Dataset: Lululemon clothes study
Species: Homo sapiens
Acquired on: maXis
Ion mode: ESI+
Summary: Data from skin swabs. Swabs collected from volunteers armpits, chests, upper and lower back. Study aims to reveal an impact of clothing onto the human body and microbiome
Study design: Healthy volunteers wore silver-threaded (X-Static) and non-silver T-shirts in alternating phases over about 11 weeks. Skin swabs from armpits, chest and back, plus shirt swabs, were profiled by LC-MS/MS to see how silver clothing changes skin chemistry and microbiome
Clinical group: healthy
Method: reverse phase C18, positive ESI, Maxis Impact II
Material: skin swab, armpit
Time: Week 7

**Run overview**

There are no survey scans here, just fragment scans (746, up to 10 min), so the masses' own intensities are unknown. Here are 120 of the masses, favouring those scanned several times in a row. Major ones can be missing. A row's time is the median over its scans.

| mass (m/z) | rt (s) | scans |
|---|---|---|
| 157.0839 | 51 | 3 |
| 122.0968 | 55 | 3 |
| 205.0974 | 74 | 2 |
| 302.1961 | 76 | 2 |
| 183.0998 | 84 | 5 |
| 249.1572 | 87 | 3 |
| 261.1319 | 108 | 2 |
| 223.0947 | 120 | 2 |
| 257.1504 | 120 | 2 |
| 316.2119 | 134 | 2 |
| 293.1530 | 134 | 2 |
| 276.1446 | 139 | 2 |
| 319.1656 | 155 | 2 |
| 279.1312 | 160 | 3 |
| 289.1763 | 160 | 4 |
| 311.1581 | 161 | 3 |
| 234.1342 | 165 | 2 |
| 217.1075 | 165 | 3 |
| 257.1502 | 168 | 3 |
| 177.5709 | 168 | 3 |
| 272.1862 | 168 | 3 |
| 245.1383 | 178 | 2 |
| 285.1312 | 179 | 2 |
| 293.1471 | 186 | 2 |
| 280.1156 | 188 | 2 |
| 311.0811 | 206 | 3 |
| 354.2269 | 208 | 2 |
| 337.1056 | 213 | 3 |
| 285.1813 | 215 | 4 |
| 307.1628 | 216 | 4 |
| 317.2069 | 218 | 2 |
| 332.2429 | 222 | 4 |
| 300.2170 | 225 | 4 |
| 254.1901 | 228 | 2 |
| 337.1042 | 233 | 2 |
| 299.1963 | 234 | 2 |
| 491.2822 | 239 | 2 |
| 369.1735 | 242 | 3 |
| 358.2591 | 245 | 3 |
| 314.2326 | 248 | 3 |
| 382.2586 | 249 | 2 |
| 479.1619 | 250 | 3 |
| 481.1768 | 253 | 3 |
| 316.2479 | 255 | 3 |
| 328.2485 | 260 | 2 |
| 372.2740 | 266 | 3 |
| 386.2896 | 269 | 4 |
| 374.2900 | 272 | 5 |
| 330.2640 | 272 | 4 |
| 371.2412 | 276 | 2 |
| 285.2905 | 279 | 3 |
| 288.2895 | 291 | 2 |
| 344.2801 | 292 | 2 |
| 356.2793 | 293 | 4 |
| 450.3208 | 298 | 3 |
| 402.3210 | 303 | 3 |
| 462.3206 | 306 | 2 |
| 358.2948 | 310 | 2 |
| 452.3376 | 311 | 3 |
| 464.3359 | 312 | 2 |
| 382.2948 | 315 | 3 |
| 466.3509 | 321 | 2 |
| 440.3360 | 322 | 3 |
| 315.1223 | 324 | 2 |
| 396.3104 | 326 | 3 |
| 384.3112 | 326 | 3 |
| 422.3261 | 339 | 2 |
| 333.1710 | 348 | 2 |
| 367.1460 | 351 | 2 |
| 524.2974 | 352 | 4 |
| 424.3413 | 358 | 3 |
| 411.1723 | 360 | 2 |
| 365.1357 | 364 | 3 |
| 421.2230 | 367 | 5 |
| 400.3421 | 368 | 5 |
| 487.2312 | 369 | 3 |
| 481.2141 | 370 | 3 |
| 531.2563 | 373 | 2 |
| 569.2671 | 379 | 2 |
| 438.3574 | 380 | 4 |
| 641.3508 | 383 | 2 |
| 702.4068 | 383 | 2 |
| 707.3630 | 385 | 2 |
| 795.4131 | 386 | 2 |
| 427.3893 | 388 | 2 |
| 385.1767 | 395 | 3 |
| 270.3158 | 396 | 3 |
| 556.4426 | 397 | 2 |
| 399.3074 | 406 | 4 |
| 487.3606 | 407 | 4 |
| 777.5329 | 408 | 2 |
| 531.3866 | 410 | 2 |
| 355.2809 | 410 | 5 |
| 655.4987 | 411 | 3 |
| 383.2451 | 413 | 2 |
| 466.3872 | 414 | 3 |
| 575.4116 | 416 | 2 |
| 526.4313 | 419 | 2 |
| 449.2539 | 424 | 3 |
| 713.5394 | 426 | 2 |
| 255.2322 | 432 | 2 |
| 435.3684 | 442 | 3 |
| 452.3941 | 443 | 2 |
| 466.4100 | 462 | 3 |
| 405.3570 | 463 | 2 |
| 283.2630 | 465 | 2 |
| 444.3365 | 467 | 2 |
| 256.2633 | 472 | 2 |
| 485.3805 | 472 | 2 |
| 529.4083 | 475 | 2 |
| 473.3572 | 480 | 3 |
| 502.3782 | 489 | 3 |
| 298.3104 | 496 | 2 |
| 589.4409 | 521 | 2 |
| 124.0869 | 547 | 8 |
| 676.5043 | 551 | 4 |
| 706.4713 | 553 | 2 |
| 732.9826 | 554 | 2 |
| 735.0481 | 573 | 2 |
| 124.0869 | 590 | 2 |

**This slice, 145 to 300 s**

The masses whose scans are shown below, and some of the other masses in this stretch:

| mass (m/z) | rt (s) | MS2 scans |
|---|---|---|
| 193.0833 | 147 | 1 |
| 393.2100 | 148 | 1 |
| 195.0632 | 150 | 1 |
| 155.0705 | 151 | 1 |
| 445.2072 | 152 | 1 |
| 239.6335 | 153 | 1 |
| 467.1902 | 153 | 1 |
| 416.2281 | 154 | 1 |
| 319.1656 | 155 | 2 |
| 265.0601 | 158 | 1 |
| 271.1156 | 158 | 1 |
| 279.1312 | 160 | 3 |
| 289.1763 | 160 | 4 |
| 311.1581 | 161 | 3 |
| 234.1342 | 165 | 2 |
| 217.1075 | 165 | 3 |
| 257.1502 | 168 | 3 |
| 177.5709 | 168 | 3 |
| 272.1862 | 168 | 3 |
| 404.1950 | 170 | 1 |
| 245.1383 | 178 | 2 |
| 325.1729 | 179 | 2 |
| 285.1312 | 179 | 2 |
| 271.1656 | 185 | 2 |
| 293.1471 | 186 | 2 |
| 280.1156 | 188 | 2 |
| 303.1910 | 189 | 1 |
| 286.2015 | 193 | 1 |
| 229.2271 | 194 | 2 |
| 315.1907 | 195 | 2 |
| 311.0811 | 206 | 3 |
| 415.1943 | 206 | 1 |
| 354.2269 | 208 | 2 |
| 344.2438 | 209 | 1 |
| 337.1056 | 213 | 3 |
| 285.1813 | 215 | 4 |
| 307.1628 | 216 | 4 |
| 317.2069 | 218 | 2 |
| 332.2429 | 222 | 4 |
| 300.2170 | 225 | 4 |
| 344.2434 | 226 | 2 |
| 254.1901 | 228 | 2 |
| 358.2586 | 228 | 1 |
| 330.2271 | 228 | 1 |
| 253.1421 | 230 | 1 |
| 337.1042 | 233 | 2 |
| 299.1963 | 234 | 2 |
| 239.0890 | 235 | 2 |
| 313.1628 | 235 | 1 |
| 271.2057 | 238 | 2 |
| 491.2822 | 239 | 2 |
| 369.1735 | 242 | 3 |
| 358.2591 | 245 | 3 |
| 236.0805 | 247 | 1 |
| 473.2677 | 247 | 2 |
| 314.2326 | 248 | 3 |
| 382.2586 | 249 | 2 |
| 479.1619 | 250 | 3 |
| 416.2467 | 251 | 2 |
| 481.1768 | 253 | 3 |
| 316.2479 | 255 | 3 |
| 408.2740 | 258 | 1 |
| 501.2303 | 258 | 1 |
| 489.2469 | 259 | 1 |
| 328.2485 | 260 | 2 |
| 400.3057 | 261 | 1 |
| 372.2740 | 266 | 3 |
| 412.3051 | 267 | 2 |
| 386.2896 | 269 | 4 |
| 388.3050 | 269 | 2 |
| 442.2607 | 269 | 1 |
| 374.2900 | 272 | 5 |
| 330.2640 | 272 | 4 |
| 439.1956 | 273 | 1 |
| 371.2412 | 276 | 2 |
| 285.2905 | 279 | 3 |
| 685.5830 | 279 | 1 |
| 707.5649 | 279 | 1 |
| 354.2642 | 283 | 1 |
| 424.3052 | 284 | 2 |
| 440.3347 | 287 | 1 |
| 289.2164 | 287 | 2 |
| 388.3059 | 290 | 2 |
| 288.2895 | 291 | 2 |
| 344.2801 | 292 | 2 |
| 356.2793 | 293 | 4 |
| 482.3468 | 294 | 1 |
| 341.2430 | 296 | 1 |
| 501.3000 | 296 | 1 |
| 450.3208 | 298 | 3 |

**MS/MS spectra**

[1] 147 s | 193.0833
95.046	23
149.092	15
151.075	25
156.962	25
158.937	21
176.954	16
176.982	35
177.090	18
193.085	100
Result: Ion formula probably C9H14NaO3+. A better scan would help confirm this.

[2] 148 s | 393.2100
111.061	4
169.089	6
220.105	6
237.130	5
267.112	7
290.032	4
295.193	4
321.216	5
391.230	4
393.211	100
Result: Ion formula probably C16H34NaO9+. This ion alone may not settle the call.

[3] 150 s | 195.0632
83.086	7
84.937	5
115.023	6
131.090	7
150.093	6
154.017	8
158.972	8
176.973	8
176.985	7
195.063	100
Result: Ion formula C8H12NaO4+; adduct and structure open. This ion alone may not settle the call.

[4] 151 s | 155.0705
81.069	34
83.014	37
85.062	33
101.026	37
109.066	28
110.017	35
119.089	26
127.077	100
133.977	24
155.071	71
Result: Ion C8H11O3+, likely [M+H]+ of C8H10O3; structure open. (p = 0.83).
Assigned peaks: m/z 155.071 C8H11O3+ (precursor); m/z 127.077 C7H11O2+ loss of CO; m/z 109.066 C7H9O+ loss of CH2O2; m/z 83.014 C4H3O2+ loss of C4H8O; m/z 81.069 C6H9+ loss of C2H2O3
Structure candidates for C8H10O3 [M+H]+, most likely first: 5-ethylidene-3,3-dimethyloxolane-2,4-dione, CC=C1OC(=O)C(C)(C)C1=O: 0.20; 2,5-dimethyl-4-oxohexa-2,5-dienoic acid, C=C(C)C(=O)C=C(C)C(=O)O: 0.07; 2-acetyl-4,5-dimethylfuran-3-one, CC(=O)C1OC(C)=C(C)C1=O: 0.07; other: 0.66

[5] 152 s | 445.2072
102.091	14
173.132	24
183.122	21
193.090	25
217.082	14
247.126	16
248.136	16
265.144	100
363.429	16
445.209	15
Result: Ion formula C21H33O10+; adduct and structure open. A better scan would help confirm this.

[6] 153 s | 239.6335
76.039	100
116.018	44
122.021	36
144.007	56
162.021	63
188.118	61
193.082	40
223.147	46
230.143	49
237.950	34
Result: No formula scored well. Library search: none.

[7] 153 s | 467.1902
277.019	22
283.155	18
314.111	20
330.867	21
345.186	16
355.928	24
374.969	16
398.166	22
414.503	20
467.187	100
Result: Ion formula C21H32NaO10+; adduct and structure open. This ion alone may not settle the call.

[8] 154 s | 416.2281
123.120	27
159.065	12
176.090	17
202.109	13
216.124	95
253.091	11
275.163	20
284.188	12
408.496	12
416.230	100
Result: Ion C20H34NO8+, likely [M+H]+ of C20H33NO8; structure open. A better scan would help confirm this. (p = 0.92).
Assigned peaks: m/z 416.230 C20H34NO8+ (precursor); m/z 284.188 C15H26NO4+ loss of C5H8O4; m/z 275.163 C17H23O3+; m/z 253.091 C9H17O8+ loss of C11H17N; m/z 216.124 C10H18NO4+; m/z 202.109 C9H16NO4+; m/z 176.090 C7H14NO4+; m/z 159.065 C7H11O4+
Structure candidates for C20H33NO8 [M+H]+, most likely first: COC(=O)CCC(=O)OCCN1C(C)(C)CC(OC(=O)CCC(=O)O)CC1(C)C (in silico): 0.16; other: 0.84

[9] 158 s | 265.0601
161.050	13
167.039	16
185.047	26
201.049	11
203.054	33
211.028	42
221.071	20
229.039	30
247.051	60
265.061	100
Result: Mass differences fit H2O to 247.051, 2 H2O to 229.039, CO2 to 221.071, 3 H2O to 211.028. No formula scored well. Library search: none.

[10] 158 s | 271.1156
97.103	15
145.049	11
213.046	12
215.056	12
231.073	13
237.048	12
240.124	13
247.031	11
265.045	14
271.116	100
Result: Ion formula probably C11H20NaO6+. This ion alone may not settle the call.

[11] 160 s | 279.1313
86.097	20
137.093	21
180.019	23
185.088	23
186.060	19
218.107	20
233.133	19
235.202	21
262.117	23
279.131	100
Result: Ion formula probably C12H20N2NaO4+. A better scan would help confirm this. (p = 0.73).
Assigned peaks: m/z 279.131 C12H20N2NaO4+ (precursor); m/z 185.088 C6H14N2NaO3+ loss of C6H6O; m/z 86.097 C5H12N+ loss of C7H8NNaO4

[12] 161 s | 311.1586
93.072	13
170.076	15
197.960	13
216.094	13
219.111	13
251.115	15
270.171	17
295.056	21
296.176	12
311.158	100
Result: Ion formula C13H24N2NaO5+; adduct and structure open. This ion alone may not settle the call.

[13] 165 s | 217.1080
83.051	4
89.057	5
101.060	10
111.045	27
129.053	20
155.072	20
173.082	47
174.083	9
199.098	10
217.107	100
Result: Tentatively Lactone G (AA-DEG), O=C1CCCCC(=O)OCCOCCO1 (C10H16O5, [M+H]+). A better scan would help confirm this. (p = 0.58).
Assigned peaks: m/z 217.107 C10H17O5+ (precursor); m/z 199.098 C10H15O4+ loss of H2O; m/z 173.082 C8H13O4+ loss of C2H4O; m/z 155.072 C8H11O3+ loss of C2H6O2; m/z 129.053 C6H9O3+ loss of C4H8O2; m/z 111.045 C6H7O2+ loss of C4H10O3; m/z 101.060 C5H9O2+ loss of C5H8O3; m/z 83.051 C5H7O+ loss of C5H10O4
Structure candidates for C10H16O5 [M+H]+, most likely first: Lactone G (AA-DEG), O=C1CCCCC(=O)OCCOCCO1: 0.58; other: 0.42

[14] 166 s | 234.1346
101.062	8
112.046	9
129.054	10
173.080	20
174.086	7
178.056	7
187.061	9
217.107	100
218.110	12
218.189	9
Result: Elutes with scan 13, and the two masses fit one molecule, C10H16O5, as [M+H]+ there and [M+NH4]+ here. Tentatively Lactone G (AA-DEG), O=C1CCCCC(=O)OCCOCCO1 (C10H16O5, [M+NH4]+). A better scan would help confirm this. (p = 0.60).
Assigned peaks: m/z 217.107 C10H17O5+ loss of NH3; m/z 173.080 C8H13O4+ loss of C2H7NO; m/z 129.054 C6H9O3+ loss of C4H11NO2
Structure candidates for C10H16O5 [M+NH4]+, most likely first: Lactone G (AA-DEG), O=C1CCCCC(=O)OCCOCCO1: 0.60; 6-(2-ethenoxyethoxy)-6-oxohexanoic acid, C=COCCOC(=O)CCCCC(=O)O: 0.03; other: 0.37

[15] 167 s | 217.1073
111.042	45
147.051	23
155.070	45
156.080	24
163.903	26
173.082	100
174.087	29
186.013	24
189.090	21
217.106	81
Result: Tentatively Lactone G (AA-DEG), O=C1CCCCC(=O)OCCOCCO1 (C10H16O5, [M+H]+). A better scan would help confirm this. (p = 0.58).
Assigned peaks: m/z 217.106 C10H17O5+ (precursor); m/z 173.082 C8H13O4+ loss of C2H4O; m/z 155.070 C8H11O3+ loss of C2H6O2; m/z 111.042 C6H7O2+ loss of C4H10O3
Structure candidates for C10H16O5 [M+H]+, most likely first: Lactone G (AA-DEG), O=C1CCCCC(=O)OCCOCCO1: 0.58; other: 0.42

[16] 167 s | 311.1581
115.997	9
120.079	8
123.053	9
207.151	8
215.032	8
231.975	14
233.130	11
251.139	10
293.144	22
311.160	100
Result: Ion C13H24N2NaO5+, likely [M+Na]+ of C13H24N2O5; structure open. This ion alone may not settle the call. (p = 0.76).
Assigned peaks: m/z 311.160 C13H24N2NaO5+ (precursor); m/z 293.144 C13H22N2NaO4+ loss of H2O; m/z 233.130 C13H17N2O2+; m/z 207.151 C12H19N2O+; m/z 123.053 C4H8N2NaO+ loss of C9H16O4

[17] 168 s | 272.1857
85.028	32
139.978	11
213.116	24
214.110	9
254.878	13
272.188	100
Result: Ion formula probably C14H26NO4+.

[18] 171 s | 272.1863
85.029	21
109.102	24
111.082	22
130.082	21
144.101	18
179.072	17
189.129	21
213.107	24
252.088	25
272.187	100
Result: Ion formula probably C14H26NO4+. A better scan would help confirm this.

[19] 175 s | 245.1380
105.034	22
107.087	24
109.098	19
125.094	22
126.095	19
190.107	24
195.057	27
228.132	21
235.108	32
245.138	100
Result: Ion formula probably C12H21O5+. A better scan would help confirm this. Much of the strong signal is not assigned to this ion.

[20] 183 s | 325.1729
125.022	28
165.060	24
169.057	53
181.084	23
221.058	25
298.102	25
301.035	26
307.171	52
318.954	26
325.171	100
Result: Ion formula C14H26N2NaO5+; adduct and structure open. This ion alone may not settle the call.

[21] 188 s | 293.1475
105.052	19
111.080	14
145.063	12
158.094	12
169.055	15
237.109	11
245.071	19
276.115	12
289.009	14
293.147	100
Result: Ion formula probably C13H22N2NaO4+. This ion alone may not settle the call.

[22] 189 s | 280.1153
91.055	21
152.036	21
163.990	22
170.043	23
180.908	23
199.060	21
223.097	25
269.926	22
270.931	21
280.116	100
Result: Ion formula probably C12H19NNaO5+. This ion alone may not settle the call.

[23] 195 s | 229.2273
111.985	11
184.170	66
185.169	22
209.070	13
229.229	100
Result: Ion formula probably C13H29N2O+. (p = 0.52).
Assigned peaks: m/z 229.229 C13H29N2O+ (precursor); m/z 184.170 C11H22NO+ loss of C2H7N
Structure candidates for C13H28N2O [M+H]+, most likely first: N-[2-(dimethylamino)ethyl]nonanamide, CCCCCCCCC(=O)NCCN(C)C: 0.13; other: 0.87

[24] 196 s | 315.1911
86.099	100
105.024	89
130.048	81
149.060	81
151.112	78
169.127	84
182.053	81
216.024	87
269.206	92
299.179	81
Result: Ion formula probably C15H27N2O5+. A better scan would help confirm this. Much of the strong signal is not assigned to this ion.

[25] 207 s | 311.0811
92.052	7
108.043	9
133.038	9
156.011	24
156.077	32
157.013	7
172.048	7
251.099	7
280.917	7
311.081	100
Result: Tentatively Sulfadimethoxine, COc1cc(NS(=O)(=O)c2ccc(N)cc2)nc(OC)n1 (C12H14N4O4S, [M+H]+). (p = 0.57). Likely class: Benzene and substituted derivatives.
Assigned peaks: m/z 311.081 C12H15N4O4S+ (precursor); m/z 156.077 C6H10N3O2+ loss of C6H5NO2S; m/z 156.011 C6H6NO2S+ loss of C6H9N3O2; m/z 133.038 C7H5N2O+ loss of C5H10N2O3S; m/z 108.043 C6H6NO+; m/z 92.052 C3H10NS+
Structure candidates for C12H14N4O4S [M+H]+, most likely first: Sulfadimethoxine, COc1cc(NS(=O)(=O)c2ccc(N)cc2)nc(OC)n1: 0.57; Sulfadoxine, COc1ncnc(NS(=O)(=O)c2ccc(N)cc2)c1OC: 0.20; sulphamoprine, COc1cc(OC)nc(NS(=O)(=O)c2ccc(N)cc2)n1: 0.07; other: 0.16

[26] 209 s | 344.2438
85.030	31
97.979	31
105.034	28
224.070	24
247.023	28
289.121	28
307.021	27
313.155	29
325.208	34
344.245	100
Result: Ion formula probably C18H34NO5+. A better scan would help confirm this. Much of the strong signal is not assigned to this ion.

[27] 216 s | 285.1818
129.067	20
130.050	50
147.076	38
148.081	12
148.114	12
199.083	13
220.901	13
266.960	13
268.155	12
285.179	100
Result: Ion C14H25N2O4+, likely [M+H]+ of C14H24N2O4; structure open. (p = 0.85).
Assigned peaks: m/z 285.179 C14H25N2O4+ (precursor); m/z 268.155 C14H22NO4+ loss of NH3; m/z 148.114 C10H14N+ loss of C4H11NO4; m/z 147.076 C5H11N2O3+ loss of C9H14O; m/z 130.050 C5H8NO3+ loss of C9H17NO; m/z 129.067 C5H9N2O2+ loss of C9H16O2

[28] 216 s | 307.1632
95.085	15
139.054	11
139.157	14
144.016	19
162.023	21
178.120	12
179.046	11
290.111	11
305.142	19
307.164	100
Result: Comes out with scan 27, and the two masses fit one molecule, C14H24N2O4, as [M+H]+ there and [M+Na]+ here. That would make the ion C14H24N2NaO4+.

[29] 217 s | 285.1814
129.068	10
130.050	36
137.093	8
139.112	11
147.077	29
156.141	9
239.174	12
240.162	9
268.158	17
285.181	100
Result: Ion C14H25N2O4+, likely [M+H]+ of C14H24N2O4; structure open. (p = 0.83). Likely class: Carboxylic acids and derivatives.
Assigned peaks: m/z 285.181 C14H25N2O4+ (precursor); m/z 240.162 C13H22NO3+ loss of CH3NO; m/z 239.174 C13H23N2O2+ loss of CH2O2; m/z 147.077 C5H11N2O3+ loss of C9H14O; m/z 139.112 C9H15O+ loss of C5H10N2O3; m/z 137.093 C4H13N2O3+ loss of C10H12O; m/z 130.050 C5H8NO3+ loss of C9H17NO

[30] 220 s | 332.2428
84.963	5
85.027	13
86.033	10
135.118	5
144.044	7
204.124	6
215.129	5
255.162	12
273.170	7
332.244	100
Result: acylcarnitine; CAR 10:0;O; C17H33NO5; [M+H]+.
Assigned peaks: m/z 332.244 C17H34NO5+ (precursor); m/z 273.170 C14H25O5+ loss of C3H9N; m/z 215.129 C11H19O4+ loss of C6H15NO; m/z 204.124 C9H18NO4+ loss of C8H16O; m/z 135.118 C10H15+; m/z 85.027 C4H5O2+

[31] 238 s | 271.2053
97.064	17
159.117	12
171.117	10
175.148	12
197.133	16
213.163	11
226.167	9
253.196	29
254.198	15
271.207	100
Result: Ion formula C19H27O+; adduct and structure open. (p = 0.97).
Assigned peaks: m/z 271.207 C19H27O+ (precursor); m/z 253.196 C19H25+ loss of H2O; m/z 213.163 C16H21+ loss of C3H6O; m/z 197.133 C15H17+ loss of C4H10O; m/z 175.148 C13H19+ loss of C6H8O; m/z 171.117 C13H15+ loss of C6H12O; m/z 159.117 C12H15+ loss of C7H12O; m/z 97.064 C6H9O+ loss of C13H18

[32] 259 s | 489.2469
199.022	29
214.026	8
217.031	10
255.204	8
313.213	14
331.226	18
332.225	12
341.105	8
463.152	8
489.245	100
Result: Tentatively Androsterone glucuronide, CC12CCC3C(CCC4CC(OC5OC(C(=O)O)C(O)C(O)C5O)CCC43C)C1CCC2=O or a related isomer (C25H38O8, [M+Na]+).

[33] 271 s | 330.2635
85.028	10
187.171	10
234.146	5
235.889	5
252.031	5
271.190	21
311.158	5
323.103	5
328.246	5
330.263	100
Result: Lipid: CAR 11:0 (C18H35NO4, [M+H]+). The spectrum gives chain length, not branching or attachment site.
Assigned peaks: m/z 330.263 C18H36NO4+ (precursor); m/z 271.190 C15H27O4+ loss of C3H9N; m/z 187.171 C11H23O2+ loss of C7H13NO2; m/z 85.028 C4H5O2+

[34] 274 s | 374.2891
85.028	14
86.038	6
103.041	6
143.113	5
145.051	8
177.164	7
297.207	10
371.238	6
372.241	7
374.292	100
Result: Level 3: CAR 13:0;O | C20H39NO5 | [M+H]+.
Assigned peaks: m/z 374.292 C20H40NO5+ (precursor); m/z 297.207 C17H29O4+; m/z 177.164 C13H21+; m/z 145.051 C6H9O4+; m/z 85.028 C4H5O2+

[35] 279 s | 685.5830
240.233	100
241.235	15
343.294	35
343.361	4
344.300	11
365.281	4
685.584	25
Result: Ion formula C38H77N4O6+; adduct and structure open. (p = 0.97).
Assigned peaks: m/z 685.584 C38H77N4O6+ (precursor); m/z 343.361 C22H47O2+; m/z 343.294 C19H39N2O3+; m/z 240.233 C15H30NO+

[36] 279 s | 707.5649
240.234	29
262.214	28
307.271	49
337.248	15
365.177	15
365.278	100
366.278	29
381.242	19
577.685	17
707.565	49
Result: Lauramidopropyl betaine, CCCCCCCCCCCC(=O)NCCC[N+](C)(C)CC(=O)[O-] or a close isomer (C19H38N2O3, [2M+Na]+). This ion alone may not settle the call. (p = 0.92).
Assigned peaks: m/z 707.565 C38H76N4NaO6+ (precursor); m/z 240.234 C15H30NO+

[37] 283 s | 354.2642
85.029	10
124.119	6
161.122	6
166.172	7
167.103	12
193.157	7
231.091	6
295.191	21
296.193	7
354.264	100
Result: Lipid: CAR 13:2 (C20H35NO4, [M+H]+).
Assigned peaks: m/z 354.264 C20H36NO4+ (precursor); m/z 295.191 C17H27O4+ loss of C3H9N; m/z 193.157 C13H21O+ loss of C7H15NO3; m/z 85.029 C4H5O2+

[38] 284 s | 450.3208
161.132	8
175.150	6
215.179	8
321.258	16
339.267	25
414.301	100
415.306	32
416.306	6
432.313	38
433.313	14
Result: [M+H]+ of Glycoursodeoxycholic acid (C26H43NO5); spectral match. CC(CCC(=O)NCC(=O)O)C1CCC2C3C(O)CC4CC(O)CCC4(C)C3CCC12C. (Steroids and steroid derivatives).
Assigned peaks: m/z 432.313 C26H42NO4+ loss of H2O; m/z 414.301 C26H40NO3+ loss of 2 H2O; m/z 339.267 C24H35O+; m/z 321.258 C24H33+; m/z 215.179 C16H23+; m/z 161.132 C12H17+

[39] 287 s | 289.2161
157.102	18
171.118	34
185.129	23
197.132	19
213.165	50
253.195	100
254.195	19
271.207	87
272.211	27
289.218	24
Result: Ion C19H29O2+, likely [M+H]+ of C19H28O2; structure open. (p = 0.94).
Assigned peaks: m/z 289.218 C19H29O2+ (precursor); m/z 271.207 C19H27O+ loss of H2O; m/z 253.195 C19H25+ loss of 2 H2O; m/z 213.165 C16H21+ loss of C3H8O2; m/z 171.118 C13H15+ loss of C6H14O2; m/z 157.102 C12H13+ loss of C7H16O2
Structure candidates for C19H28O2 [M+H]+, most likely first: Dehydroepiandrosterone, CC12CCC3C(CC=C4CC(O)CCC43C)C1CCC2=O: 0.13; other: 0.87

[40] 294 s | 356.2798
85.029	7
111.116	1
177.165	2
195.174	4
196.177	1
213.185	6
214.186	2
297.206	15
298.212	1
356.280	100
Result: Ion formula C20H38NO4+; adduct and structure open. (p = 0.99).
Assigned peaks: m/z 356.280 C20H38NO4+ (precursor); m/z 297.206 C17H29O4+ loss of C3H9N; m/z 213.185 C13H25O2+ loss of C7H13NO2; m/z 195.174 C13H23O+ loss of C7H15NO3; m/z 177.165 C13H21+ loss of C7H17NO4; m/z 111.116 C8H15+; m/z 85.029 C4H5O2+

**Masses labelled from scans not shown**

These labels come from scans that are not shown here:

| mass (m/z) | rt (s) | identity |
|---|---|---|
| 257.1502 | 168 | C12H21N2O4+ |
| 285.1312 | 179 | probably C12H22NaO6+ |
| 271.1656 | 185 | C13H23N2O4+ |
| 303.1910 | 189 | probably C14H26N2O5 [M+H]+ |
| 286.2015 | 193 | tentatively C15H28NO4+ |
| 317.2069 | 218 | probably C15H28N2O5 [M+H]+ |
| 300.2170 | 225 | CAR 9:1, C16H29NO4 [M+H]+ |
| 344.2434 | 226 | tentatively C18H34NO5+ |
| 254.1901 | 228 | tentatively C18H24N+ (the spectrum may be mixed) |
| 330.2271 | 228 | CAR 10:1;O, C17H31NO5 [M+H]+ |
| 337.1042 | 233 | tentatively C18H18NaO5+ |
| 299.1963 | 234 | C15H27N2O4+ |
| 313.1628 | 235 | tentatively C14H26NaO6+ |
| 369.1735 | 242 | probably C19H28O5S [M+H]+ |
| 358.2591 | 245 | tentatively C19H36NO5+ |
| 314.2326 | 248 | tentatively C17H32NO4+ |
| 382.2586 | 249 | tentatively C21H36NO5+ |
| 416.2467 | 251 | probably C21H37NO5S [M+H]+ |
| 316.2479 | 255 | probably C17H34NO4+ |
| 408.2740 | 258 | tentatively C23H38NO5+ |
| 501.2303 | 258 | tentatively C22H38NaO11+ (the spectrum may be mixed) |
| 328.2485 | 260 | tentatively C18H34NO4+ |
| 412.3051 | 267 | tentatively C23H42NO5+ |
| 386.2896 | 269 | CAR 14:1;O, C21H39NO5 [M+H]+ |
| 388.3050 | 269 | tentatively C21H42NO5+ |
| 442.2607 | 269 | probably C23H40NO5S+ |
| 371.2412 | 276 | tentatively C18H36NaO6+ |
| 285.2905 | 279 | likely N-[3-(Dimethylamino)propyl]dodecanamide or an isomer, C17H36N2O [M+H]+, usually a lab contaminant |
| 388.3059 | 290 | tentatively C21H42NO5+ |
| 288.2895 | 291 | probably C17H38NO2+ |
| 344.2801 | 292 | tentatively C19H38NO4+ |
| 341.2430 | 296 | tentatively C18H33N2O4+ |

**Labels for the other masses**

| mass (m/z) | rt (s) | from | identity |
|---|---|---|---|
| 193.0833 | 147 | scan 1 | tentatively C9H14NaO3+ |
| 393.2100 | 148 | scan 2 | tentatively C16H34NaO9+ |
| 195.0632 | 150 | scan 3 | probably C8H12NaO4+ |
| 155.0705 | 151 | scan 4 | probably C8H10O3 [M+H]+ |
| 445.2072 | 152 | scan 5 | probably C21H33O10+ |
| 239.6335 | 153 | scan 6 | unknown |
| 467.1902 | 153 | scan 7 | probably C21H32NaO10+ |
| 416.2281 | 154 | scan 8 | probably C20H33NO8 [M+H]+ |
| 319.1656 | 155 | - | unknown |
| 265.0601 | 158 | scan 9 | unknown |
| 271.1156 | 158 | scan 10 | tentatively C11H20NaO6+ |
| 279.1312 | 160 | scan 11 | tentatively C12H20N2NaO4+ |
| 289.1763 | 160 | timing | probably [M+H]+ of the molecule that gives 311.1581 (C13H24N2O5) |
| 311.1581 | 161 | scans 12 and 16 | probably C13H24N2O5 [M+Na]+ |
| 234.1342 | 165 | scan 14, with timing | probably [M+NH4]+ of the molecule that gives 217.1075 (tentatively Lactone G (AA-DEG)), usually a lab contaminant |
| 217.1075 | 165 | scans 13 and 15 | tentatively Lactone G (AA-DEG), C10H16O5 [M+H]+, usually a lab contaminant |
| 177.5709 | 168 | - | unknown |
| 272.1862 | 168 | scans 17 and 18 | tentatively C14H26NO4+ |
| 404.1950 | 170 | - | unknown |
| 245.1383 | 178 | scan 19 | tentatively C12H21O5+ (the spectrum may be mixed) |
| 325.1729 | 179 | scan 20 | probably C14H26N2NaO5+ |
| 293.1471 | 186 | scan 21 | tentatively C13H22N2NaO4+ |
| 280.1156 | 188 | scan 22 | tentatively C12H19NNaO5+ |
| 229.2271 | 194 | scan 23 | tentatively C13H29N2O+ |
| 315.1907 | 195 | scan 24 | tentatively C15H27N2O5+ (the spectrum may be mixed) |
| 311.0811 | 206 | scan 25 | tentatively Sulfadimethoxine, C12H14N4O4S [M+H]+, often an added standard |
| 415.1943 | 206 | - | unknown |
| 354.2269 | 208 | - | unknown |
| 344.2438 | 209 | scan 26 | tentatively C18H34NO5+ (the spectrum may be mixed) |
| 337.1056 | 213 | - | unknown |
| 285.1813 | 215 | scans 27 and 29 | probably C14H24N2O4 [M+H]+ |
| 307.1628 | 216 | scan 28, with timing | probably [M+Na]+ of the molecule that gives 285.1813 (C14H24N2O4) |
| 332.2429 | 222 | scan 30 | CAR 10:0;O, C17H33NO5 [M+H]+ |
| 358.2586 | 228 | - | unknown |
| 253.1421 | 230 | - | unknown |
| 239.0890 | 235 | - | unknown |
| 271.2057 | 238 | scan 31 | C19H27O+ |
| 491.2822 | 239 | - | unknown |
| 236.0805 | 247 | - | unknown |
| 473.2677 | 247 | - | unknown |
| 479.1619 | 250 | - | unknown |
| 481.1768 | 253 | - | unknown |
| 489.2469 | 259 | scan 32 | tentatively Androsterone glucuronide or an isomer, C25H38O8 [M+Na]+ |
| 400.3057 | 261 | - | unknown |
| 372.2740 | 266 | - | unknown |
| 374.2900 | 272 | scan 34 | CAR 13:0;O, C20H39NO5 [M+H]+ |
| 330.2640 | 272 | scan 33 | CAR 11:0, C18H35NO4 [M+H]+ |
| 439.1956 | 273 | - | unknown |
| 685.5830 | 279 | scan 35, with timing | probably [2M+H]+ of the molecule that gives 707.5649 (likely Lauramidopropyl betaine or an isomer), usually a lab contaminant |
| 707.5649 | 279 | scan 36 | likely Lauramidopropyl betaine or an isomer, C19H38N2O3 [2M+Na]+, usually a lab contaminant |
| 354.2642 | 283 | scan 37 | CAR 13:2, C20H35NO4 [M+H]+ |
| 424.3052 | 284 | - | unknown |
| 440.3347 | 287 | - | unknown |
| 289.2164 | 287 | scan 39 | probably C19H28O2 [M+H]+ |
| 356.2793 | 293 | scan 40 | C20H38NO4+ |
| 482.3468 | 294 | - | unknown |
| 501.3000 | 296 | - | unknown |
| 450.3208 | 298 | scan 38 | putatively Glycoursodeoxycholic acid, C26H43NO5 [M+H]+ |

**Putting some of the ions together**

- At 161 s, 2 masses probably come from one molecule, C13H24N2O5: 311.1581 [M+Na]+ and 289.1763 [M+H]+.
- At 165 s, 2 masses probably come from one molecule, tentatively Lactone G (AA-DEG) (C10H16O5), usually a lab contaminant: 217.1075 [M+H]+ and 234.1342 [M+NH4]+.
- At 215 s, 2 masses probably come from one molecule, C14H24N2O4: 285.1813 [M+H]+ and 307.1628 [M+Na]+.
- At 279 s, 2 masses probably come from one molecule, likely Lauramidopropyl betaine or an isomer (C19H38N2O3), usually a lab contaminant: 707.5649 [2M+Na]+ and 685.5830 [2M+H]+.